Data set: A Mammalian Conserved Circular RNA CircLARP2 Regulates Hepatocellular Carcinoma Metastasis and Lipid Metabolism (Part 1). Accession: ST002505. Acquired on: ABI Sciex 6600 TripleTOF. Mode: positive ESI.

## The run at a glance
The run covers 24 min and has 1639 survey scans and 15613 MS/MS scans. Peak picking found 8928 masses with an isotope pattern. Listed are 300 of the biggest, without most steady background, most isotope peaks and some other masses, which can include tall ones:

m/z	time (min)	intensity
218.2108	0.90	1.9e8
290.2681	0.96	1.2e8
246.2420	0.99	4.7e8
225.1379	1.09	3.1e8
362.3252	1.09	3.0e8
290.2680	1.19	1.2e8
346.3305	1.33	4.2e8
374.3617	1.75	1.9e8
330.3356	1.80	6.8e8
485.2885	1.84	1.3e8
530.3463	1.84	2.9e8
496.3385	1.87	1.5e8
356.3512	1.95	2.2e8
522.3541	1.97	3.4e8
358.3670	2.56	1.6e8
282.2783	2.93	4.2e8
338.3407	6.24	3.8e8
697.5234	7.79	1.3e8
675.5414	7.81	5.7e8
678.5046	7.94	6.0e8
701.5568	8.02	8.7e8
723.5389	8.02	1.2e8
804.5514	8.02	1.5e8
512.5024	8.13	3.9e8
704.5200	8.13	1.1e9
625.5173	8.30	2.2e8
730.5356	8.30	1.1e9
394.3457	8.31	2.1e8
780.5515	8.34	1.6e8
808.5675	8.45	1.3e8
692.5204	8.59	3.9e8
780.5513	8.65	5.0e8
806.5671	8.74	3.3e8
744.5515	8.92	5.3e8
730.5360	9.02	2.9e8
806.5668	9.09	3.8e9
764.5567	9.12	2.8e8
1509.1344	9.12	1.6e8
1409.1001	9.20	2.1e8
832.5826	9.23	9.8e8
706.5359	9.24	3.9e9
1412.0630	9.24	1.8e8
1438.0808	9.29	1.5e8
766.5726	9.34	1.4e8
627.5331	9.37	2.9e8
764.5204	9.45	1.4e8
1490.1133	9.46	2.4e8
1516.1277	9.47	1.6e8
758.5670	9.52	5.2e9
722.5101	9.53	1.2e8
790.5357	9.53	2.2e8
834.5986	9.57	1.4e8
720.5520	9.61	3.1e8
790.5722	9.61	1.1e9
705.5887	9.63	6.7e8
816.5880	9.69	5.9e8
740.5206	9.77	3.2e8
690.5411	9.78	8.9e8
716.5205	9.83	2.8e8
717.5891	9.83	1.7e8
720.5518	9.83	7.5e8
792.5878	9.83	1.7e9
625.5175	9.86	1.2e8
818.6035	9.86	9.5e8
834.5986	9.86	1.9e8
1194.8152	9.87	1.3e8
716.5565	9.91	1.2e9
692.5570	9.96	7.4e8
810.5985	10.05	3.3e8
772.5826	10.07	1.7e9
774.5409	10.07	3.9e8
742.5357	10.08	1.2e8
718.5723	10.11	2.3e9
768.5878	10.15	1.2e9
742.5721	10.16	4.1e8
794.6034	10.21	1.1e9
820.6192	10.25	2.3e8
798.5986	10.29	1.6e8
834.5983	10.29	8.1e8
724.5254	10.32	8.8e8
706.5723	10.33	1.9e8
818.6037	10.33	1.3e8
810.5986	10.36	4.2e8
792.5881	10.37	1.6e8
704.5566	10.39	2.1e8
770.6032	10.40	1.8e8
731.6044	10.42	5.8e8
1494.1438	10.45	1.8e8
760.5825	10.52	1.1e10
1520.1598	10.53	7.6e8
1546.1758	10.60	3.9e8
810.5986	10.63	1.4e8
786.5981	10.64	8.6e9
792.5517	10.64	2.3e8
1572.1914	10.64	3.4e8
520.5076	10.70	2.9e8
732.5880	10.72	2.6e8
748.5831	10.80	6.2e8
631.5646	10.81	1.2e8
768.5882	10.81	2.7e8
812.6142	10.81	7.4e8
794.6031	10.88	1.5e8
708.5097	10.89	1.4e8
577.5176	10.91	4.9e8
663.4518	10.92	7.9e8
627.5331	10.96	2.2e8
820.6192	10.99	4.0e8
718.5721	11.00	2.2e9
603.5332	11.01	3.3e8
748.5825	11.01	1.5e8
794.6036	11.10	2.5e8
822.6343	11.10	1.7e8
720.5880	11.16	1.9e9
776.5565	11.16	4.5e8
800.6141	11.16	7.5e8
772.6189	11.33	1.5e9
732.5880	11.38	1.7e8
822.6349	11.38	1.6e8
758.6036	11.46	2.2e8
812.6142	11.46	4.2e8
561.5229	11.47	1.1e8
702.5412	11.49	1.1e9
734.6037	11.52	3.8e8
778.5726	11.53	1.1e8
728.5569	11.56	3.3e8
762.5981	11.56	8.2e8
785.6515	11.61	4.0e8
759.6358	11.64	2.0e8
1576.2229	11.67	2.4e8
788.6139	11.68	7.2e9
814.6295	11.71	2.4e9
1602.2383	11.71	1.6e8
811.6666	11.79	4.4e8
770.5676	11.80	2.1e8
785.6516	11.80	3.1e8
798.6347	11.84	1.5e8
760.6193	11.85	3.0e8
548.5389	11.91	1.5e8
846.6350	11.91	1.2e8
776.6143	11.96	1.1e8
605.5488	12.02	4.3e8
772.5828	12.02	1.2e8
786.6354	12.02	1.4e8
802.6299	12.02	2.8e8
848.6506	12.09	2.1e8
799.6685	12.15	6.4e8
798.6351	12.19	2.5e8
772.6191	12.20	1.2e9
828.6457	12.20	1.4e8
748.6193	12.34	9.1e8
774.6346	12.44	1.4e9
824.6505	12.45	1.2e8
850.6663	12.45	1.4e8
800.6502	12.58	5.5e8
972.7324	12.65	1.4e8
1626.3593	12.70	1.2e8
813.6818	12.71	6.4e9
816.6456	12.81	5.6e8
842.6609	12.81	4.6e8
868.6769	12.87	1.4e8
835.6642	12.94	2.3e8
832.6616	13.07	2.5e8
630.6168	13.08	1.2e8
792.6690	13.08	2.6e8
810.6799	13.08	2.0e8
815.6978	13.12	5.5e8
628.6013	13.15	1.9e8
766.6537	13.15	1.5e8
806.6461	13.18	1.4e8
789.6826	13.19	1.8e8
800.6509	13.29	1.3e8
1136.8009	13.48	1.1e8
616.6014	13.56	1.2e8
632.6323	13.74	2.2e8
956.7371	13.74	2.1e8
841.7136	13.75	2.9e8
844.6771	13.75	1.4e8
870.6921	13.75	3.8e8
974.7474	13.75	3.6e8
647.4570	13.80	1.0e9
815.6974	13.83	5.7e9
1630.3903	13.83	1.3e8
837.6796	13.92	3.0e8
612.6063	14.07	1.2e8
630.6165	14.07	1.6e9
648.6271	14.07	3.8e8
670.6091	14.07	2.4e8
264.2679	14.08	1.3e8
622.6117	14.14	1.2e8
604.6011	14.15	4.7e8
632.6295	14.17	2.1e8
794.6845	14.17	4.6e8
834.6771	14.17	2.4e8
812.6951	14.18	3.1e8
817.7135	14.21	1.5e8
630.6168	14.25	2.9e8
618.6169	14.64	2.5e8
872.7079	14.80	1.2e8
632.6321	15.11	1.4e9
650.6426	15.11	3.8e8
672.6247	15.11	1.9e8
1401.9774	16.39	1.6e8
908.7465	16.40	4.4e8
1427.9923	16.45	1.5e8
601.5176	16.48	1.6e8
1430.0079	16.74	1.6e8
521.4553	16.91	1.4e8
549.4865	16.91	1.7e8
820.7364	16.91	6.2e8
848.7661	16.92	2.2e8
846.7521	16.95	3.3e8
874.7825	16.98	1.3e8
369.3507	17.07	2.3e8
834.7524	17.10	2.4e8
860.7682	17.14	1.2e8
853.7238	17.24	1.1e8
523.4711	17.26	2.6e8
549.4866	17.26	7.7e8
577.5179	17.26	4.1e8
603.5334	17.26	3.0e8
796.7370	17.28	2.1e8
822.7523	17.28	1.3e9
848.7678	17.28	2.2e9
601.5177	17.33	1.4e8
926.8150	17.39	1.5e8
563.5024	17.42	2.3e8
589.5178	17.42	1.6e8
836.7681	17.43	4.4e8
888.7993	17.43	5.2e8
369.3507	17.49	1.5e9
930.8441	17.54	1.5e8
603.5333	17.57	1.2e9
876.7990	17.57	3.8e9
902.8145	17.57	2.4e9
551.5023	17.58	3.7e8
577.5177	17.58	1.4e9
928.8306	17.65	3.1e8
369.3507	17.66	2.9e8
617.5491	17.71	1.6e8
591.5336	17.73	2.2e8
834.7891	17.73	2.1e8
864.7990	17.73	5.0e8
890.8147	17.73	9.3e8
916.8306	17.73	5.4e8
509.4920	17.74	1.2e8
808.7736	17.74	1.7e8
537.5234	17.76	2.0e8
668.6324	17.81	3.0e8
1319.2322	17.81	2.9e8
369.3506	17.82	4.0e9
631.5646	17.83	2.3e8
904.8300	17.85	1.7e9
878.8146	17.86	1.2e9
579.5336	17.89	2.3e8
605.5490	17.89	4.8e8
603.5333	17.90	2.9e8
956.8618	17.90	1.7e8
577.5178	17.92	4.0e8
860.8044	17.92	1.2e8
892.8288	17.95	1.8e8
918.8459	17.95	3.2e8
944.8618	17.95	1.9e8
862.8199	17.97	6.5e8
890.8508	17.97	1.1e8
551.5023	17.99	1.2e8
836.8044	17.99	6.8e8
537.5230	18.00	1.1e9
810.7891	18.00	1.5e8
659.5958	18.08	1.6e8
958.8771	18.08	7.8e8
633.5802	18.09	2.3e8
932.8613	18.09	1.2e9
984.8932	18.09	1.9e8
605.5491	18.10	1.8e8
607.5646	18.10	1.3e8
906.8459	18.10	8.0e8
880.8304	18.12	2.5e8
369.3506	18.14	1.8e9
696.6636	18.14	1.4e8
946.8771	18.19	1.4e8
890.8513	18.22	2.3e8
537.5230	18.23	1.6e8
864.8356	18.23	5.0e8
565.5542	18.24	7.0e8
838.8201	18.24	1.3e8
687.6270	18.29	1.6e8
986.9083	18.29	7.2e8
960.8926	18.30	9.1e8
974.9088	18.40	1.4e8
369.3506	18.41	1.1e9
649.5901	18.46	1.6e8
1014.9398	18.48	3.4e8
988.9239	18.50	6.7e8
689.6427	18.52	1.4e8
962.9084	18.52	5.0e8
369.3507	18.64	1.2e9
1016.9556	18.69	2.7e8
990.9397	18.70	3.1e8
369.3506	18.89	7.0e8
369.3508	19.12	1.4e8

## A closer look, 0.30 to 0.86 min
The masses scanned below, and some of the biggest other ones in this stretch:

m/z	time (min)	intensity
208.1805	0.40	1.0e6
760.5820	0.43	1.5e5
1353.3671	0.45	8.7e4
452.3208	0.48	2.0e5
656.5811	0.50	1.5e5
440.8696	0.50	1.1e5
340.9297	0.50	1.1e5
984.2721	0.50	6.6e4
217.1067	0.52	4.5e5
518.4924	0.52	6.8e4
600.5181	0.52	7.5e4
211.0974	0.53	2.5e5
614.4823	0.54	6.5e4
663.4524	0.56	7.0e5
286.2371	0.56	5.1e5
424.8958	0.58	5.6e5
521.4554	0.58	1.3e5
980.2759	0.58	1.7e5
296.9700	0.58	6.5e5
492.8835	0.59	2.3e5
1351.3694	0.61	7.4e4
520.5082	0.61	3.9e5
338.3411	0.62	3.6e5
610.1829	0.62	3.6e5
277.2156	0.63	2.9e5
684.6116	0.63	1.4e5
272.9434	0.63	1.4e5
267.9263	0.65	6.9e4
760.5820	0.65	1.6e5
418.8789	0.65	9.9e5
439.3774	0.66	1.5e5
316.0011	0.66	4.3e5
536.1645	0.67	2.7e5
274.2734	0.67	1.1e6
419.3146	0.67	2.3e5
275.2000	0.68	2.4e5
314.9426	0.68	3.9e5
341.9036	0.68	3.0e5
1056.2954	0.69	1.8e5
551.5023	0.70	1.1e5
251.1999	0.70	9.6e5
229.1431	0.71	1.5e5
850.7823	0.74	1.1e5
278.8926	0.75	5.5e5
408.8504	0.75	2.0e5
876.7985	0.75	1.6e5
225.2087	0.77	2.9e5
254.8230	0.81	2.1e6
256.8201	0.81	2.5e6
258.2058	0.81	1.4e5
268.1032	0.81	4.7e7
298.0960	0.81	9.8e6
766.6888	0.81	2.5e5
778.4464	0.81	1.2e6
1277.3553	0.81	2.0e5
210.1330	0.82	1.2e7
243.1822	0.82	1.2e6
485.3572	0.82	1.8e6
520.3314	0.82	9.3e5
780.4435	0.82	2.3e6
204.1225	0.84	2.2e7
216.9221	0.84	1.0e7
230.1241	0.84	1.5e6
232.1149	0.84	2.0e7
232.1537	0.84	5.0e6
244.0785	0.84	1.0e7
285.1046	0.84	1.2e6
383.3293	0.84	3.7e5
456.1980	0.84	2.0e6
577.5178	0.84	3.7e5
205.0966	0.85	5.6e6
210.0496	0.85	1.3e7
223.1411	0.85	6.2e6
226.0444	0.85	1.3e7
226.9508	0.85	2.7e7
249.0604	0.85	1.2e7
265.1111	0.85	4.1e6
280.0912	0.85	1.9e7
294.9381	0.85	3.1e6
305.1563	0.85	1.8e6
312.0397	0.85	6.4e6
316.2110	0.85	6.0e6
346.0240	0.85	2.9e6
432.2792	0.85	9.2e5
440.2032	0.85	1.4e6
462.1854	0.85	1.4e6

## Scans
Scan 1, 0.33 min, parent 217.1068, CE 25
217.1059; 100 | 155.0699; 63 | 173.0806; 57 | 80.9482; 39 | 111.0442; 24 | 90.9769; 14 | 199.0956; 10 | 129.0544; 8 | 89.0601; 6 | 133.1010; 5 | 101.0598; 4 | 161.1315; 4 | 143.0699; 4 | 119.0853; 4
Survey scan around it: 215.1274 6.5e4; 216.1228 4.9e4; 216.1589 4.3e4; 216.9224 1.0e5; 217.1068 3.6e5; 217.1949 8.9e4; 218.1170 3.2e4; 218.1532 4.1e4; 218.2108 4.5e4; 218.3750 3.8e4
C10H17O5+; most likely C10H16O5 as [M+H]+. No structure assigned.
Candidates, with the chance of each: Lactone G (AA-DEG), O=C1CCCCC(=O)OCCOCCO1 as [M+H]+, p=0.29; bis(2-hydroxyethyl) hexanedioate, O=C(CCCCC(=O)OCCO)OCCO as [M+H-H2O]+, p=0.05; none of these, p=0.66
Assigned peaks: 217.1059: C10H17O5+ (precursor); 173.0806: C8H13O4+ (C2H4O lost); 155.0699: C8H11O3+ (C2H6O2 lost); 143.0699: C7H11O3+ (C3H6O2 lost); 129.0544: C6H9O3+ (C4H8O2 lost); 119.0853: C9H11+; 111.0442: C6H7O2+ (C4H10O3 lost); 101.0598: C5H9O2+ (C5H8O3 lost); 89.0601: C4H9O2+ (C6H8O3 lost)

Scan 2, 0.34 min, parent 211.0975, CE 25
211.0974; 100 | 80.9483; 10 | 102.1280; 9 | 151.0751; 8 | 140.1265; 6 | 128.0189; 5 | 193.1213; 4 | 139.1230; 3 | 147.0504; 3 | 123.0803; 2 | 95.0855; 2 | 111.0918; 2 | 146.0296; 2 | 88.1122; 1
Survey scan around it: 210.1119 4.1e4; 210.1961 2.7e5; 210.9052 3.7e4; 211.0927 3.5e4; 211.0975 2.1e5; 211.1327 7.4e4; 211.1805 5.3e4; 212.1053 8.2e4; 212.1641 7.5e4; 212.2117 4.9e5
Tentative composition C11H15O4+. The spectrum may be mixed.

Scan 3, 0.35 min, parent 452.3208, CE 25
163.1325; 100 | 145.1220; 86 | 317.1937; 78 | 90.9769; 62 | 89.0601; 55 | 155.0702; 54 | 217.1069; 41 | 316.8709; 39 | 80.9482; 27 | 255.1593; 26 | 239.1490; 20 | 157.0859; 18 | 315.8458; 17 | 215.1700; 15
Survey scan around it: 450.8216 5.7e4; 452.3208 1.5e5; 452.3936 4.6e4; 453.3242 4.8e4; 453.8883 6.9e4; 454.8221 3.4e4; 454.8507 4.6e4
Likely Bis[2-(2-butoxyethoxy)ethyl] hexandioate, CCCCOCCOCCOC(=O)CCCCC(=O)OCCOCCOCCCC or a close isomer (C22H42O8, [M+NH4]+).
Candidates for C22H42O8 [M+NH4]+, with the chance of each: Bis[2-(2-butoxyethoxy)ethyl] hexandioate, CCCCOCCOCCOC(=O)CCCCC(=O)OCCOCCOCCCC, p=0.34; bis[2-(2-butoxyethoxy)ethyl] 2-propylpropanedioate, CCCCOCCOCCOC(=O)C(CCC)C(=O)OCCOCCOCCCC, p=0.04; bis[2-[2-(2-methylpropoxy)ethoxy]ethyl] hexanedioate, CC(C)COCCOCCOC(=O)CCCCC(=O)OCCOCCOCC(C)C, p=0.04; bis[2-(2-butoxyethoxy)ethyl] 3-methylpentanedioate, CCCCOCCOCCOC(=O)CC(C)CC(=O)OCCOCCOCCCC, p=0.03; none of these, p=0.55
Assigned peaks: 239.1490: C10H23O6+; 217.1069: C10H17O5+; 163.1325: C8H19O3+; 157.0859: C8H13O3+; 155.0702: C8H11O3+; 145.1220: C8H17O2+; 89.0601: C4H9O2+

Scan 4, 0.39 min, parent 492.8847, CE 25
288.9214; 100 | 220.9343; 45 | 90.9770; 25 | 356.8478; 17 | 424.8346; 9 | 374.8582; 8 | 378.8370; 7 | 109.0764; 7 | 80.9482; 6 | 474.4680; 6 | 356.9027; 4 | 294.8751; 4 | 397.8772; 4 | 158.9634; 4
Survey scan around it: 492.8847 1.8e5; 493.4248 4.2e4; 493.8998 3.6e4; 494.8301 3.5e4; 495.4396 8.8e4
Reads as inorganic or metal-containing ion.

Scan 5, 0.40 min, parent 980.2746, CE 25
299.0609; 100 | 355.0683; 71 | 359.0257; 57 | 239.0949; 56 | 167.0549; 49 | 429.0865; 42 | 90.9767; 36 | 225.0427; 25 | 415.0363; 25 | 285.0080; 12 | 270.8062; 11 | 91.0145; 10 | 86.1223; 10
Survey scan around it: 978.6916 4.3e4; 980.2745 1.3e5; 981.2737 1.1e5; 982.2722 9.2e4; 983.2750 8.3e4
Reads as siloxane background ion.

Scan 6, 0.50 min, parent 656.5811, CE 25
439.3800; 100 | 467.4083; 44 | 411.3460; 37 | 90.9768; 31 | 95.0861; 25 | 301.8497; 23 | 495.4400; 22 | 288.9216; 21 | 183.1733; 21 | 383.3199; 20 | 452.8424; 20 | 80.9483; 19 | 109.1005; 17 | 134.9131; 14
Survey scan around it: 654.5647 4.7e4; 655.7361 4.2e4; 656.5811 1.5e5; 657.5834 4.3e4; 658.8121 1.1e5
Level 3: TG 36:0 | C39H74O6 | [M+NH4]+. Sum composition; the individual chains are not resolved.
Assigned peaks: 495.4400: C31H59O4+ (C8H19NO2 lost); 467.4083: C29H55O4+ (C10H23NO2 lost); 411.3460: C25H47O4+; 109.1005: C8H13+; 95.0861: C7H11+

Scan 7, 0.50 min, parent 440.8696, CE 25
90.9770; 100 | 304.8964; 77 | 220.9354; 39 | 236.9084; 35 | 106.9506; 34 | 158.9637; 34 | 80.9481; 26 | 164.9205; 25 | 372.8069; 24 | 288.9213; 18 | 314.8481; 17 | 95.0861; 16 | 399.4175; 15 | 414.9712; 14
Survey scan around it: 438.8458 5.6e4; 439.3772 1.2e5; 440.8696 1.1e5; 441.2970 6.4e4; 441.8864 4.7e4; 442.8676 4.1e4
Reads as inorganic or metal-containing ion.

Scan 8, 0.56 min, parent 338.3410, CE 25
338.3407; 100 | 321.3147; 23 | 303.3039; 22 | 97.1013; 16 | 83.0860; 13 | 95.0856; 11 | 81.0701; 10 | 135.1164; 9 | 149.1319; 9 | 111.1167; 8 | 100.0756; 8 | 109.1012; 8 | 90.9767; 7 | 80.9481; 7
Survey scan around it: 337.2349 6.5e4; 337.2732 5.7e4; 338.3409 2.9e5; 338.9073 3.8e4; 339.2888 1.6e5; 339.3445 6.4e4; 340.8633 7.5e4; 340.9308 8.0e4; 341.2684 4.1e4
C22H44NO+; most likely C22H43NO as [M+H]+. No structure assigned. Class: Fatty Acyls.
Assigned peaks: 338.3407: C22H44NO+ (precursor); 321.3147: C22H41O+ (NH3 lost); 303.3039: C22H39+ (H2O + NH3 lost); 149.1319: C11H17+; 135.1164: C10H15+; 111.1167: C8H15+; 109.1012: C8H13+; 100.0756: C5H10NO+; 97.1013: C7H13+; 95.0856: C7H11+; 83.0860: C6H11+; 81.0701: C6H9+

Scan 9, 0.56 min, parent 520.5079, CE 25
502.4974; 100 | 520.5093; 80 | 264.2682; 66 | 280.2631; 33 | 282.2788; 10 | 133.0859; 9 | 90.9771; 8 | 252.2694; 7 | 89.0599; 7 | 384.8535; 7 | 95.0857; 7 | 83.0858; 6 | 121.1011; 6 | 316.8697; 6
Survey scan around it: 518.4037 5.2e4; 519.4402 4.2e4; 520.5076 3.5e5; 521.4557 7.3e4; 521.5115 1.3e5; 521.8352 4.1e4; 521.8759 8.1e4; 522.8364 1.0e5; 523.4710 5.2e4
[M+H-H2O]+ of Cer 18:1;O2/16:0, C34H67NO3 (rule-based lipid annotation). Double-bond positions are not determined.
Assigned peaks: 520.5093: C34H66NO2+ (precursor); 502.4974: C34H64NO+ (H2O lost); 282.2788: C18H36NO+; 280.2631: C18H34NO+; 264.2682: C18H34N+; 252.2694: C17H34N+; 121.1011: C9H13+; 95.0857: C7H11+; 83.0858: C6H11+

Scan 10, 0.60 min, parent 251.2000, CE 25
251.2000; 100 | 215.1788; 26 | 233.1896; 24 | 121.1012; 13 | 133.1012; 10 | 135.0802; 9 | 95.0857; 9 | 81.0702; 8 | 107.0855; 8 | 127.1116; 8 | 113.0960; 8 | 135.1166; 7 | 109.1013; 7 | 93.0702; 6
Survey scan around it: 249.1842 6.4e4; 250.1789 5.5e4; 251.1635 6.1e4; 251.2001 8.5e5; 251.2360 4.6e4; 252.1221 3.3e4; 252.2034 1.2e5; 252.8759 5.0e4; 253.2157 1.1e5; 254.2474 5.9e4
The ion is C16H27O2+.
Assigned peaks: 251.2000: C16H27O2+ (precursor); 233.1896: C16H25O+ (H2O lost); 215.1788: C16H23+ (2 H2O lost); 135.1166: C10H15+ (C6H12O2 lost); 135.0802: C9H11O+ (C7H16O lost); 133.1012: C10H13+ (C6H14O2 lost); 127.1116: C8H15O+ (C8H12O lost); 121.1012: C9H13+ (C7H14O2 lost); 113.0960: C7H13O+ (C9H14O lost); 109.1013: C8H13+ (C8H14O2 lost); 107.0855: C8H11+ (C8H16O2 lost); 95.0857: C7H11+ (C9H16O2 lost); 93.0702: C7H9+ (C9H18O2 lost); 81.0702: C6H9+ (C10H18O2 lost)

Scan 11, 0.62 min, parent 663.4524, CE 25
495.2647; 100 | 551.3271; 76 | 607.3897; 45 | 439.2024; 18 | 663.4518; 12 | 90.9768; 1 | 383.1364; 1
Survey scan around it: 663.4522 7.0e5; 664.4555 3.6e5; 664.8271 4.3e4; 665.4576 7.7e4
Level 2: Tris(2,4-di-tert-butylphenyl)phosphate | C42H63O4P | [M+H]+ | CC(C)(C)c1ccc(OP(=O)(Oc2ccc(C(C)(C)C)cc2C(C)(C)C)Oc2ccc(C(C)(C)C)cc2C(C)(C)C)c(C(C)(C)C)c1 A positional isomer or stereoisomer could give the same spectrum. Compound class: Organic acids and derivatives > Organic phosphoric acids and derivatives.
Assigned peaks: 663.4518: C42H64O4P+ (precursor); 607.3897: C38H56O4P+ (C4H8 lost); 551.3271: C34H48O4P+ (C8H16 lost); 495.2647: C30H40O4P+ (C12H24 lost); 439.2024: C26H32O4P+

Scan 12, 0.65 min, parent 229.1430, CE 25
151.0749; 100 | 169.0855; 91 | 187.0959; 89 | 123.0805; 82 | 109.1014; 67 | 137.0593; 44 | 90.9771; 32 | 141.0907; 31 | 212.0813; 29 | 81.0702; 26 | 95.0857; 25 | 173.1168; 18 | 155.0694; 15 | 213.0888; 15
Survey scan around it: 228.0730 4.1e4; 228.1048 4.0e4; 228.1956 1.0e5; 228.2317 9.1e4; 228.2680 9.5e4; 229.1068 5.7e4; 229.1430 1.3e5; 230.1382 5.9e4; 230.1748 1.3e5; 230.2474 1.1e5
C12H21O4+; most likely C12H20O4 as [M+H]+. No structure assigned.
Assigned peaks: 187.0959: C9H15O4+ (C3H6 lost); 173.1168: C9H17O3+ (C3H4O lost); 169.0855: C9H13O3+ (C3H8O lost); 151.0749: C9H11O2+; 141.0907: C8H13O2+ (C4H8O2 lost); 123.0805: C8H11O+ (C4H10O3 lost); 109.1014: C8H13+ (C4H8O4 lost); 95.0857: C7H11+ (C5H10O4 lost); 81.0702: C6H9+ (C6H12O4 lost)

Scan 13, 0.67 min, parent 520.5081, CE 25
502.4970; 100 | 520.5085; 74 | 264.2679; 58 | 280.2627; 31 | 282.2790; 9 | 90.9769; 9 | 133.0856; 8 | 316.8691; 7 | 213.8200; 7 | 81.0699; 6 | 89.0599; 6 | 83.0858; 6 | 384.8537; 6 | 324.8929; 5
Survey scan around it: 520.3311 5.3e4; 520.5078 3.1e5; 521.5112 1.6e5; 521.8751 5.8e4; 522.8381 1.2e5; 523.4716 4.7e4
Fragments are those of a ceramide. Mass fits Cer 18:1;O2/16:0, C34H67NO3, as [M+H-H2O]+. Double-bond positions are not determined.
Assigned peaks: 520.5085: C34H66NO2+ (precursor); 502.4970: C34H64NO+ (H2O lost); 282.2790: C18H36NO+; 280.2627: C18H34NO+; 264.2679: C18H34N+; 83.0858: C6H11+; 81.0699: C6H9+

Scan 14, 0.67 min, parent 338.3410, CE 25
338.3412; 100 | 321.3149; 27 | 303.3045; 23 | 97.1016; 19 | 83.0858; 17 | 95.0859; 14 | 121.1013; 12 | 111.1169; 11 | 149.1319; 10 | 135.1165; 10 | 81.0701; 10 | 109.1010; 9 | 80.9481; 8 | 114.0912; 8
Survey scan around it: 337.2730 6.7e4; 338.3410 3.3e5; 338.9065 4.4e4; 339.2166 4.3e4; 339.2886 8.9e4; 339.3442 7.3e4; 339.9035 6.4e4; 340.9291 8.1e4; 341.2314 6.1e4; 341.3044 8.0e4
C22H44NO+; most likely C22H43NO as [M+H]+. No structure assigned. Class: Fatty Acyls.
Assigned peaks: 338.3412: C22H44NO+ (precursor); 321.3149: C22H41O+ (NH3 lost); 303.3045: C22H39+ (H2O + NH3 lost); 149.1319: C11H17+; 135.1165: C10H15+; 121.1013: C9H13+; 114.0912: C6H12NO+; 111.1169: C8H15+; 109.1010: C8H13+; 97.1016: C7H13+; 95.0859: C7H11+; 83.0858: C6H11+; 81.0701: C6H9+

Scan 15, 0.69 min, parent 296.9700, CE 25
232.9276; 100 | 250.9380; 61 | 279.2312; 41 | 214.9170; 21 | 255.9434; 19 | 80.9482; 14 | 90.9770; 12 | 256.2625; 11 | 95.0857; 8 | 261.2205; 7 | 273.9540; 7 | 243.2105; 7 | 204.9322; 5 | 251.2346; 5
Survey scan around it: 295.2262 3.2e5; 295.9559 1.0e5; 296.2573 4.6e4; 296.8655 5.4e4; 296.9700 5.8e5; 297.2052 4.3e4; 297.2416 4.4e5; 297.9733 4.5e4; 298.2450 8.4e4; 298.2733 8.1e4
Fragments with one fitting formula: 95.0857 C7H11+. Formula: undetermined. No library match.

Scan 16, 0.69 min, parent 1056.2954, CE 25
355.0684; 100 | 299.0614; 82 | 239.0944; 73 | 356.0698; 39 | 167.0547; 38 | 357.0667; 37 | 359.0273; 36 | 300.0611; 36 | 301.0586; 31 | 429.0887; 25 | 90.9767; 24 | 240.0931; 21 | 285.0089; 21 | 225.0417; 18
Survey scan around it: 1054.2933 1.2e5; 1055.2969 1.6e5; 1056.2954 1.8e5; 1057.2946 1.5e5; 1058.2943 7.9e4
Reads as siloxane background ion.

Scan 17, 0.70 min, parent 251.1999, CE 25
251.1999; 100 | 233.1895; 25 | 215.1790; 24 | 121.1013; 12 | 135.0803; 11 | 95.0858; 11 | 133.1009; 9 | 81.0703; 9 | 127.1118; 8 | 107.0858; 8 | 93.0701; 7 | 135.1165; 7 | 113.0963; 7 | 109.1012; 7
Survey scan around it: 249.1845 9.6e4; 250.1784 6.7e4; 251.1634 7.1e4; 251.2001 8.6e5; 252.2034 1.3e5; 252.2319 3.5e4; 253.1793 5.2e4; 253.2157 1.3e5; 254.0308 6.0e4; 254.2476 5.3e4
The ion is C16H27O2+.
Assigned peaks: 251.1999: C16H27O2+ (precursor); 233.1895: C16H25O+ (H2O lost); 215.1790: C16H23+ (2 H2O lost); 135.1165: C10H15+ (C6H12O2 lost); 135.0803: C9H11O+ (C7H16O lost); 133.1009: C10H13+ (C6H14O2 lost); 127.1118: C8H15O+ (C8H12O lost); 121.1013: C9H13+ (C7H14O2 lost); 113.0963: C7H13O+ (C9H14O lost); 109.1012: C8H13+ (C8H14O2 lost); 107.0858: C8H11+ (C8H16O2 lost); 95.0858: C7H11+ (C9H16O2 lost); 93.0701: C7H9+ (C9H18O2 lost); 81.0703: C6H9+ (C10H18O2 lost)

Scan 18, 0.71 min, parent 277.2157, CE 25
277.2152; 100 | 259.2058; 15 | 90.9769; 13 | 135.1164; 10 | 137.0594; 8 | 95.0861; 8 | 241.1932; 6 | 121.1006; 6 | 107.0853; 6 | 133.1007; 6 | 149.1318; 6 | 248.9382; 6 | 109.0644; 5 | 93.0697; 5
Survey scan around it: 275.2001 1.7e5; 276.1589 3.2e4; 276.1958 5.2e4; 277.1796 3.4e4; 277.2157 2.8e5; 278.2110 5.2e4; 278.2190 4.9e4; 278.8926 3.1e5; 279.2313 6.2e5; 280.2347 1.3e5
The ion is C18H29O2+.
Assigned peaks: 277.2152: C18H29O2+ (precursor); 259.2058: C18H27O+ (H2O lost); 149.1318: C11H17+ (C7H12O2 lost); 137.0594: C8H9O2+ (C10H20 lost); 135.1164: C10H15+ (C8H14O2 lost); 133.1007: C10H13+ (C8H16O2 lost); 121.1006: C9H13+ (C9H16O2 lost); 109.0644: C7H9O+ (C11H20O lost); 107.0853: C8H11+ (C10H18O2 lost); 95.0861: C7H11+ (C11H18O2 lost); 93.0697: C7H9+ (C11H20O2 lost)

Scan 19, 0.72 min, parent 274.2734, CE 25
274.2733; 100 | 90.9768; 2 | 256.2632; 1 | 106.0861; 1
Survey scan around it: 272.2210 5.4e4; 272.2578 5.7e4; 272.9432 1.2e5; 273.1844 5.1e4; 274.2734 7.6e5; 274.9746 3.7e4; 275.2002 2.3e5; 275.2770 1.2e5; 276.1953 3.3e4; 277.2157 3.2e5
The ion is C16H36NO2+.

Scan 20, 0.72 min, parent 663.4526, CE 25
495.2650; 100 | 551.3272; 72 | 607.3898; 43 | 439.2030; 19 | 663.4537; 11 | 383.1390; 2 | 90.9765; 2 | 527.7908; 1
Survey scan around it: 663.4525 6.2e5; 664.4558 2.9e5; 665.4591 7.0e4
[M+H]+, C42H63O4P, CC(C)(C)c1ccc(OP(=O)(Oc2ccc(C(C)(C)C)cc2C(C)(C)C)Oc2ccc(C(C)(C)C)cc2C(C)(C)C)c(C(C)(C)C)c1, Tris(2,4-di-tert-butylphenyl)phosphate [level 2] Isomers are not excluded. Compound class: Organic acids and derivatives / Organic phosphoric acids and derivatives.
Assigned peaks: 663.4537: C42H64O4P+ (precursor); 607.3898: C38H56O4P+ (C4H8 lost); 551.3272: C34H48O4P+ (C8H16 lost); 495.2650: C30H40O4P+ (C12H24 lost); 439.2030: C26H32O4P+

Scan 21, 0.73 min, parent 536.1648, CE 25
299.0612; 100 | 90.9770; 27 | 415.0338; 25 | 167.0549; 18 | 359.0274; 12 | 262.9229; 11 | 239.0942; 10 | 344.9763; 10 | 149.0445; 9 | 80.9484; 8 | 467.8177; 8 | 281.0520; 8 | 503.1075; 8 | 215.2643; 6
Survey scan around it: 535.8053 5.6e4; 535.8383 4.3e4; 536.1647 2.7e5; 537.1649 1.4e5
Reads as siloxane background ion.

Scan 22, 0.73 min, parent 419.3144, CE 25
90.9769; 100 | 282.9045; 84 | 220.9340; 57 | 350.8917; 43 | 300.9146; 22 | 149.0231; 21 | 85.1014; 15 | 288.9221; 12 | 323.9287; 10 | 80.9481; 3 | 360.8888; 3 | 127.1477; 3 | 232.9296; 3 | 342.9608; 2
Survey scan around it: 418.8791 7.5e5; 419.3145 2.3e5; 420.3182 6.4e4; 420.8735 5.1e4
The ion is C26H43O4+. Much of the strong signal is not assigned to this ion. The spectrum may be mixed.

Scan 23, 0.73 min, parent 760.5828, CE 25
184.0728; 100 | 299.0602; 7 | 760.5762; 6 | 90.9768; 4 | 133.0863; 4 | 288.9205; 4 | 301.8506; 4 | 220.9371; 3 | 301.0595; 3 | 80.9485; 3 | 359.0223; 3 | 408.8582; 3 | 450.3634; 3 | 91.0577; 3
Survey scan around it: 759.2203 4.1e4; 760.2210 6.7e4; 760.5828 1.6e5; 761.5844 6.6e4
Lipid: PC 34:1 (C42H82NO8P, [M+H]+). Only the total of carbons and double bonds is known.
Assigned peaks: 184.0728: C5H15NO4P+

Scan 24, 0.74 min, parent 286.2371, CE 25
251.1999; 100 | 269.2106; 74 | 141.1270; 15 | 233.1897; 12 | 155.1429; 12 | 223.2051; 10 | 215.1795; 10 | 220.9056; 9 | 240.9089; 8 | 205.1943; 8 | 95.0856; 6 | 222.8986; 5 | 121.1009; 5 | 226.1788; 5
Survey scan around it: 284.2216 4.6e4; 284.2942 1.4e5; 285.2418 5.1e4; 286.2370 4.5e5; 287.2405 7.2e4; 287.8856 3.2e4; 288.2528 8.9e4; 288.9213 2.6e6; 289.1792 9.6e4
C16H32NO3+; most likely C16H28O3 as [M+NH4]+. No structure assigned.
Assigned peaks: 269.2106: C16H29O3+ (NH3 lost); 251.1999: C16H27O2+ (H2O + NH3 lost); 233.1897: C16H25O+ (2 H2O + NH3 lost); 223.2051: C15H27O+ (CH5NO2 lost); 215.1795: C16H23+; 205.1943: C15H25+; 155.1429: C10H19O+ (C6H13NO2 lost); 141.1270: C9H17O+ (C7H15NO2 lost); 121.1009: C9H13+; 95.0856: C7H11+ (C9H21NO3 lost)

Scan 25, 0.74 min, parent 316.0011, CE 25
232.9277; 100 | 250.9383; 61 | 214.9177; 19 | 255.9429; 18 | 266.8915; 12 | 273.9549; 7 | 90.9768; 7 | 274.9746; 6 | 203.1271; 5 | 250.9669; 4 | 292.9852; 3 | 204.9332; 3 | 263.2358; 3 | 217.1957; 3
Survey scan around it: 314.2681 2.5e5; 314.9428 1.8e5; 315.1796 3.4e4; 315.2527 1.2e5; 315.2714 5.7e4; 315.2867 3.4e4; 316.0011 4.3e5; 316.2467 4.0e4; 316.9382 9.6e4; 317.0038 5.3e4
Reads as inorganic or metal-containing ion.

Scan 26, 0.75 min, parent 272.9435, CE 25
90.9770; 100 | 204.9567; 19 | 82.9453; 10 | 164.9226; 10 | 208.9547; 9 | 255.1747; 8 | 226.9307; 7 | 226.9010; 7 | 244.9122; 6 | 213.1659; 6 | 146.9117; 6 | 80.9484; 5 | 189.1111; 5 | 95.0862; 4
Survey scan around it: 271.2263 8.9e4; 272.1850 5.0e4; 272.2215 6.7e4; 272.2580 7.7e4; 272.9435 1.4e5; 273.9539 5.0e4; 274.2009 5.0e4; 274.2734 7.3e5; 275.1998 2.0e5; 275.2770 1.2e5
Reads as inorganic or metal-containing ion.

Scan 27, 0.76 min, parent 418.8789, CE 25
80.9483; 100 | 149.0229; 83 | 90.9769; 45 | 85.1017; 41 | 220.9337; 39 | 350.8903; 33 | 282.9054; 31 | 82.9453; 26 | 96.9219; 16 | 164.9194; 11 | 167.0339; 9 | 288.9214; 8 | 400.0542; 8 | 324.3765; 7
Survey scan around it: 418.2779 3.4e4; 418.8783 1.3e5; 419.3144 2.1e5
Reads as inorganic or metal-containing ion. The spectrum may be mixed.

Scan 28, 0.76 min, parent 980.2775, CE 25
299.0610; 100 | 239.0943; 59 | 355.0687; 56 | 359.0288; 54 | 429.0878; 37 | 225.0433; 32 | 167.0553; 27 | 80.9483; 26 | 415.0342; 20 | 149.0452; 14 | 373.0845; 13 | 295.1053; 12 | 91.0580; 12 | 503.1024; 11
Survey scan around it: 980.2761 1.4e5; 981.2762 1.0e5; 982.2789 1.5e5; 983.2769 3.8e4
Reads as siloxane background ion.

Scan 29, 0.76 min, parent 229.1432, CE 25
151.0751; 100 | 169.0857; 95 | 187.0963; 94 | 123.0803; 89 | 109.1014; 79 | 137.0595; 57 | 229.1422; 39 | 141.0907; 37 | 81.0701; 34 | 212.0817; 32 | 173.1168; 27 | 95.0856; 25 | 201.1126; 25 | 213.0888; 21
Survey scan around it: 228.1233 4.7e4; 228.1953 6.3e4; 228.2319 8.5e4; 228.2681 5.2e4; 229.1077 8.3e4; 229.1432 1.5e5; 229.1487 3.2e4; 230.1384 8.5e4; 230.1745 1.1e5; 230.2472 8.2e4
C12H21O4+; most likely C12H20O4 as [M+H]+. No structure assigned.
Assigned peaks: 229.1422: C12H21O4+ (precursor); 201.1126: C10H17O4+ (C2H4 lost); 187.0963: C9H15O4+ (C3H6 lost); 173.1168: C9H17O3+ (C3H4O lost); 169.0857: C9H13O3+ (C3H8O lost); 151.0751: C9H11O2+; 141.0907: C8H13O2+ (C4H8O2 lost); 123.0803: C8H11O+ (C4H10O3 lost); 109.1014: C8H13+ (C4H8O4 lost); 95.0856: C7H11+ (C5H10O4 lost); 81.0701: C6H9+ (C6H12O4 lost)

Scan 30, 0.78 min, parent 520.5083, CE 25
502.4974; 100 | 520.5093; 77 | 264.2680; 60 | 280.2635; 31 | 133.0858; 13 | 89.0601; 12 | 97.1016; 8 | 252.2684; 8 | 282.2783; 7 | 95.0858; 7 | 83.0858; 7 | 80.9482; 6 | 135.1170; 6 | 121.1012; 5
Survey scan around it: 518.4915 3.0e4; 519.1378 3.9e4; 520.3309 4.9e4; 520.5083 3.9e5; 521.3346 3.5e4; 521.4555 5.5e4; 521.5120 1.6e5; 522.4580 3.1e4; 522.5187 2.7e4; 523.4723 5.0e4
[M+H-H2O]+ of Cer 18:1;O2/16:0, C34H67NO3 (rule-based lipid annotation).
Assigned peaks: 520.5093: C34H66NO2+ (precursor); 502.4974: C34H64NO+ (H2O lost); 280.2635: C18H34NO+; 264.2680: C18H34N+; 252.2684: C17H34N+; 135.1170: C10H15+; 121.1012: C9H13+; 97.1016: C7H13+; 95.0858: C7H11+; 83.0858: C6H11+

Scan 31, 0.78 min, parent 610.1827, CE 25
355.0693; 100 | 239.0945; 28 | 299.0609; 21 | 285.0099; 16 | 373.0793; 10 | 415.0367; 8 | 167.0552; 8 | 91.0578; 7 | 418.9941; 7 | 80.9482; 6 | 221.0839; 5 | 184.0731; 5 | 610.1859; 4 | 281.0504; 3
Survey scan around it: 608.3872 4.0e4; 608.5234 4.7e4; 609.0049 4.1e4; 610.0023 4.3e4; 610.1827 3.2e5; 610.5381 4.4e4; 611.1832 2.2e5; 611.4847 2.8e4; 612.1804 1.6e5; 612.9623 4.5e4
Reads as siloxane background ion.

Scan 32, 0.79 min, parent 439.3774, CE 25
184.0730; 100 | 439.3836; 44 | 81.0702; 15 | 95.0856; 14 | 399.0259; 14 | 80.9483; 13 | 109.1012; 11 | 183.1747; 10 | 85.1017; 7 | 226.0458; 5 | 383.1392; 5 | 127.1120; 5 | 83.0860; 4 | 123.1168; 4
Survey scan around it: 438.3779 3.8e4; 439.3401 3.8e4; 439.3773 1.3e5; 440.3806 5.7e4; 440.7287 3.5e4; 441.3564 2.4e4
Fragments with one fitting formula: 109.1012 C8H13+, 95.0856 C7H11+, 85.1017 C6H13+, 81.0702 C6H9+. Formula: undetermined. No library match.

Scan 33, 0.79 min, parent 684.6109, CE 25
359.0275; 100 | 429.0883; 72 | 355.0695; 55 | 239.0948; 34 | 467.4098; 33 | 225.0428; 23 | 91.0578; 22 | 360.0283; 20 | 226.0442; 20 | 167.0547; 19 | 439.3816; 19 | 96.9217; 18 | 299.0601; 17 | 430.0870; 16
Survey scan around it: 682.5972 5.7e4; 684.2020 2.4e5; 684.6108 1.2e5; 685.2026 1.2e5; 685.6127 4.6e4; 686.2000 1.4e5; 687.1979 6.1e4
Reads as siloxane background ion. The spectrum may be mixed.

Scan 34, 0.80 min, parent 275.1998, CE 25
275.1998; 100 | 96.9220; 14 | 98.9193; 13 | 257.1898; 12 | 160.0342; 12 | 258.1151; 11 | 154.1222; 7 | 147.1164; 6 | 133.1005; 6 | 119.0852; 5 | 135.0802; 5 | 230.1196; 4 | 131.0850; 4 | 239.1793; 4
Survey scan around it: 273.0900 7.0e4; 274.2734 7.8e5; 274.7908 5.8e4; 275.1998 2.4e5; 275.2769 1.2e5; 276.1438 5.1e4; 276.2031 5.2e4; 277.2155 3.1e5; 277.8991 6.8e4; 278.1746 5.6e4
Precursor loses H2O to 257.1898, 2 H2O to 239.1793. Fragments with one fitting formula: 135.0802 C9H11O+, 119.0852 C9H11+. Formula: undetermined. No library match.

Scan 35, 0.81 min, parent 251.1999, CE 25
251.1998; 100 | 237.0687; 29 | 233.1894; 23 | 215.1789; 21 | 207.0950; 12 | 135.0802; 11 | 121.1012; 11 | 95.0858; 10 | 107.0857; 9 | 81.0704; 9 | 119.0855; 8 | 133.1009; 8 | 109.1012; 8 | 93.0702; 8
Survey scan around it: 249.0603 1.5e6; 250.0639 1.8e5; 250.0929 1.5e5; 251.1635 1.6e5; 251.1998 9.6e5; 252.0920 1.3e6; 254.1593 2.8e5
The ion is C16H27O2+.
Assigned peaks: 251.1998: C16H27O2+ (precursor); 233.1894: C16H25O+ (H2O lost); 215.1789: C16H23+ (2 H2O lost); 135.0802: C9H11O+ (C7H16O lost); 133.1009: C10H13+ (C6H14O2 lost); 121.1012: C9H13+ (C7H14O2 lost); 119.0855: C9H11+ (C7H16O2 lost); 109.1012: C8H13+ (C8H14O2 lost); 107.0857: C8H11+ (C8H16O2 lost); 95.0858: C7H11+ (C9H16O2 lost); 93.0702: C7H9+ (C9H18O2 lost); 81.0704: C6H9+ (C10H18O2 lost)

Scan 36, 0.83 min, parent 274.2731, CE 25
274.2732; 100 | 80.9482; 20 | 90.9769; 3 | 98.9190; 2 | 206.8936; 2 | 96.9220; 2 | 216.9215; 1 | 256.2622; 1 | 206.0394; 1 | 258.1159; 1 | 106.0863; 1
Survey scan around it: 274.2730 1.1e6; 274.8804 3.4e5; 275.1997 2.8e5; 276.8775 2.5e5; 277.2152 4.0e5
Tentative composition C16H36NO2+.

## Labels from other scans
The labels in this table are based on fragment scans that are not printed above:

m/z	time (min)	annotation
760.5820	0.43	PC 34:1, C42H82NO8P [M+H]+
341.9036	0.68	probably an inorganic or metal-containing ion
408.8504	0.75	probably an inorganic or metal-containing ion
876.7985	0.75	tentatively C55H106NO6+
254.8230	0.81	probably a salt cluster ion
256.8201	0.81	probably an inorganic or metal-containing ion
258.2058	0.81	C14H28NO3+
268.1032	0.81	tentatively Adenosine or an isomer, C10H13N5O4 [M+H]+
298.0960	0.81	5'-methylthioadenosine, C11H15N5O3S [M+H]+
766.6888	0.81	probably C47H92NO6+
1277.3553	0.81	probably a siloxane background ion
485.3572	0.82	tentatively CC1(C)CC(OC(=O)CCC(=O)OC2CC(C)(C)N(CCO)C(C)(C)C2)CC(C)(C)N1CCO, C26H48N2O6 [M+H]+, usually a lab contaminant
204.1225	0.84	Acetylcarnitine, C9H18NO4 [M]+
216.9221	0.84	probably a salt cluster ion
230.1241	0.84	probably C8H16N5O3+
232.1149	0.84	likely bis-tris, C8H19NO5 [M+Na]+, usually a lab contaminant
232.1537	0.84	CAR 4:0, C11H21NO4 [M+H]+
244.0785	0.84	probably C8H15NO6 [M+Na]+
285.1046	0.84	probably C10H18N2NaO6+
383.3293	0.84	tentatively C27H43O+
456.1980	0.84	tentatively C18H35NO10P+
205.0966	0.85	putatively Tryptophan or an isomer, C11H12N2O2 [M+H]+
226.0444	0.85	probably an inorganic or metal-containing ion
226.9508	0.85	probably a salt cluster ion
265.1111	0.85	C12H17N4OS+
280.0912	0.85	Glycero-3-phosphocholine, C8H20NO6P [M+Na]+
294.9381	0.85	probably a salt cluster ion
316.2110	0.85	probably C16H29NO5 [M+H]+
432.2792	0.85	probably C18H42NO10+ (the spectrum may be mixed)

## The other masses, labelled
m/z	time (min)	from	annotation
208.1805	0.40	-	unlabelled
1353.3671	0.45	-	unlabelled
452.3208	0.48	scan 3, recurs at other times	likely Bis[2-(2-butoxyethoxy)ethyl] hexandioate or an isomer, C22H42O8 [M+NH4]+, usually a lab contaminant (perhaps background, or a peak's tail)
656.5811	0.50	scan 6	TG 36:0, C39H74O6 [M+NH4]+
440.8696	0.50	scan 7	probably an inorganic or metal-containing ion
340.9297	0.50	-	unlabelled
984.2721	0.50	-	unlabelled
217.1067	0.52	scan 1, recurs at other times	probably C10H16O5 [M+H]+ (perhaps background, or a peak's tail)
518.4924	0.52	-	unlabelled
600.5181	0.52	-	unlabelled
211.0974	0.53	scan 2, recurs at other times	tentatively C11H15O4+ (the spectrum may be mixed) (perhaps background, or a peak's tail)
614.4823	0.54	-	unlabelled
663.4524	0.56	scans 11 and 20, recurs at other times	putatively Tris(2,4-di-tert-butylphenyl)phosphate, C42H63O4P [M+H]+, usually a lab contaminant (perhaps background, or a peak's tail)
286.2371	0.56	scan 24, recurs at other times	probably C16H28O3 [M+NH4]+ (perhaps background, or a peak's tail)
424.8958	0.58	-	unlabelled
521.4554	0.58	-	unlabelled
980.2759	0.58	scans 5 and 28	probably a siloxane background ion
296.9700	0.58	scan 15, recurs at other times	unlabelled (perhaps background, or a peak's tail)
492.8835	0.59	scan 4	probably an inorganic or metal-containing ion
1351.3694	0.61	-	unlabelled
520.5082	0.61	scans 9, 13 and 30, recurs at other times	Cer 18:1;O2/16:0, C34H67NO3 [M+H-H2O]+ (perhaps background, or a peak's tail)
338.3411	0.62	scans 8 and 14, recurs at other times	probably C22H43NO [M+H]+ (perhaps background, or a peak's tail)
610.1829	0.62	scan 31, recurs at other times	probably a siloxane background ion (perhaps background, or a peak's tail)
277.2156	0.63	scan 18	C18H29O2+
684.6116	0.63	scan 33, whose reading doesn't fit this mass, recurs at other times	unlabelled (perhaps background, or a peak's tail)
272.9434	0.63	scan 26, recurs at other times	probably an inorganic or metal-containing ion (perhaps background, or a peak's tail)
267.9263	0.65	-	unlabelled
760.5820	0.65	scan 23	PC 34:1, C42H82NO8P [M+H]+
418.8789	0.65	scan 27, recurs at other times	probably an inorganic or metal-containing ion (perhaps background, or a peak's tail)
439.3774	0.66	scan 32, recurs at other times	unlabelled (perhaps background, or a peak's tail)
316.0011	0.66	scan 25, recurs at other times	probably an inorganic or metal-containing ion (perhaps background, or a peak's tail)
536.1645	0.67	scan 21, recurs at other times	probably a siloxane background ion (perhaps background, or a peak's tail)
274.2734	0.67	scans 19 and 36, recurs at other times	probably C16H36NO2+ (perhaps background, or a peak's tail)
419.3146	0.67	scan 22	probably C26H43O4+ (the spectrum may be mixed)
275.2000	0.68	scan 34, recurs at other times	unlabelled (perhaps background, or a peak's tail)
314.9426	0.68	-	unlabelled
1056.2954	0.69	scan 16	probably a siloxane background ion
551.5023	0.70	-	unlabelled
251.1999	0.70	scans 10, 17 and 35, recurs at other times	C16H27O2+ (perhaps background, or a peak's tail)
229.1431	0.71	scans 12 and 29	probably C12H20O4 [M+H]+
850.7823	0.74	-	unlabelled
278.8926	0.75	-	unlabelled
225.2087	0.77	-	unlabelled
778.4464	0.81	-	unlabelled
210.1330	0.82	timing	probably [M+H]+ of the molecule that gives 232.1149 (likely bis-tris), usually a lab contaminant
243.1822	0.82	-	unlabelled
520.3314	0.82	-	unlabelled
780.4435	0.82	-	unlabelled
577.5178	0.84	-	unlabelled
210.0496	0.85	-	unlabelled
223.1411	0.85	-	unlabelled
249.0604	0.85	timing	probably [M+2Na-H]+ of the molecule that gives 205.0966 (putatively Tryptophan or an isomer)
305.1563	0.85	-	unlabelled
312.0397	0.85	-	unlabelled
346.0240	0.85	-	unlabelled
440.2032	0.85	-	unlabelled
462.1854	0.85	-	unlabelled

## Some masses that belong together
- At 0.84 min, 2 masses probably come from one molecule, likely bis-tris (C8H19NO5), usually a lab contaminant: 232.1149 [M+Na]+ and 210.1330 [M+H]+.
- At 0.85 min, 2 masses probably come from one molecule, putatively Tryptophan or an isomer (C11H12N2O2): 205.0966 [M+H]+ and 249.0604 [M+2Na-H]+.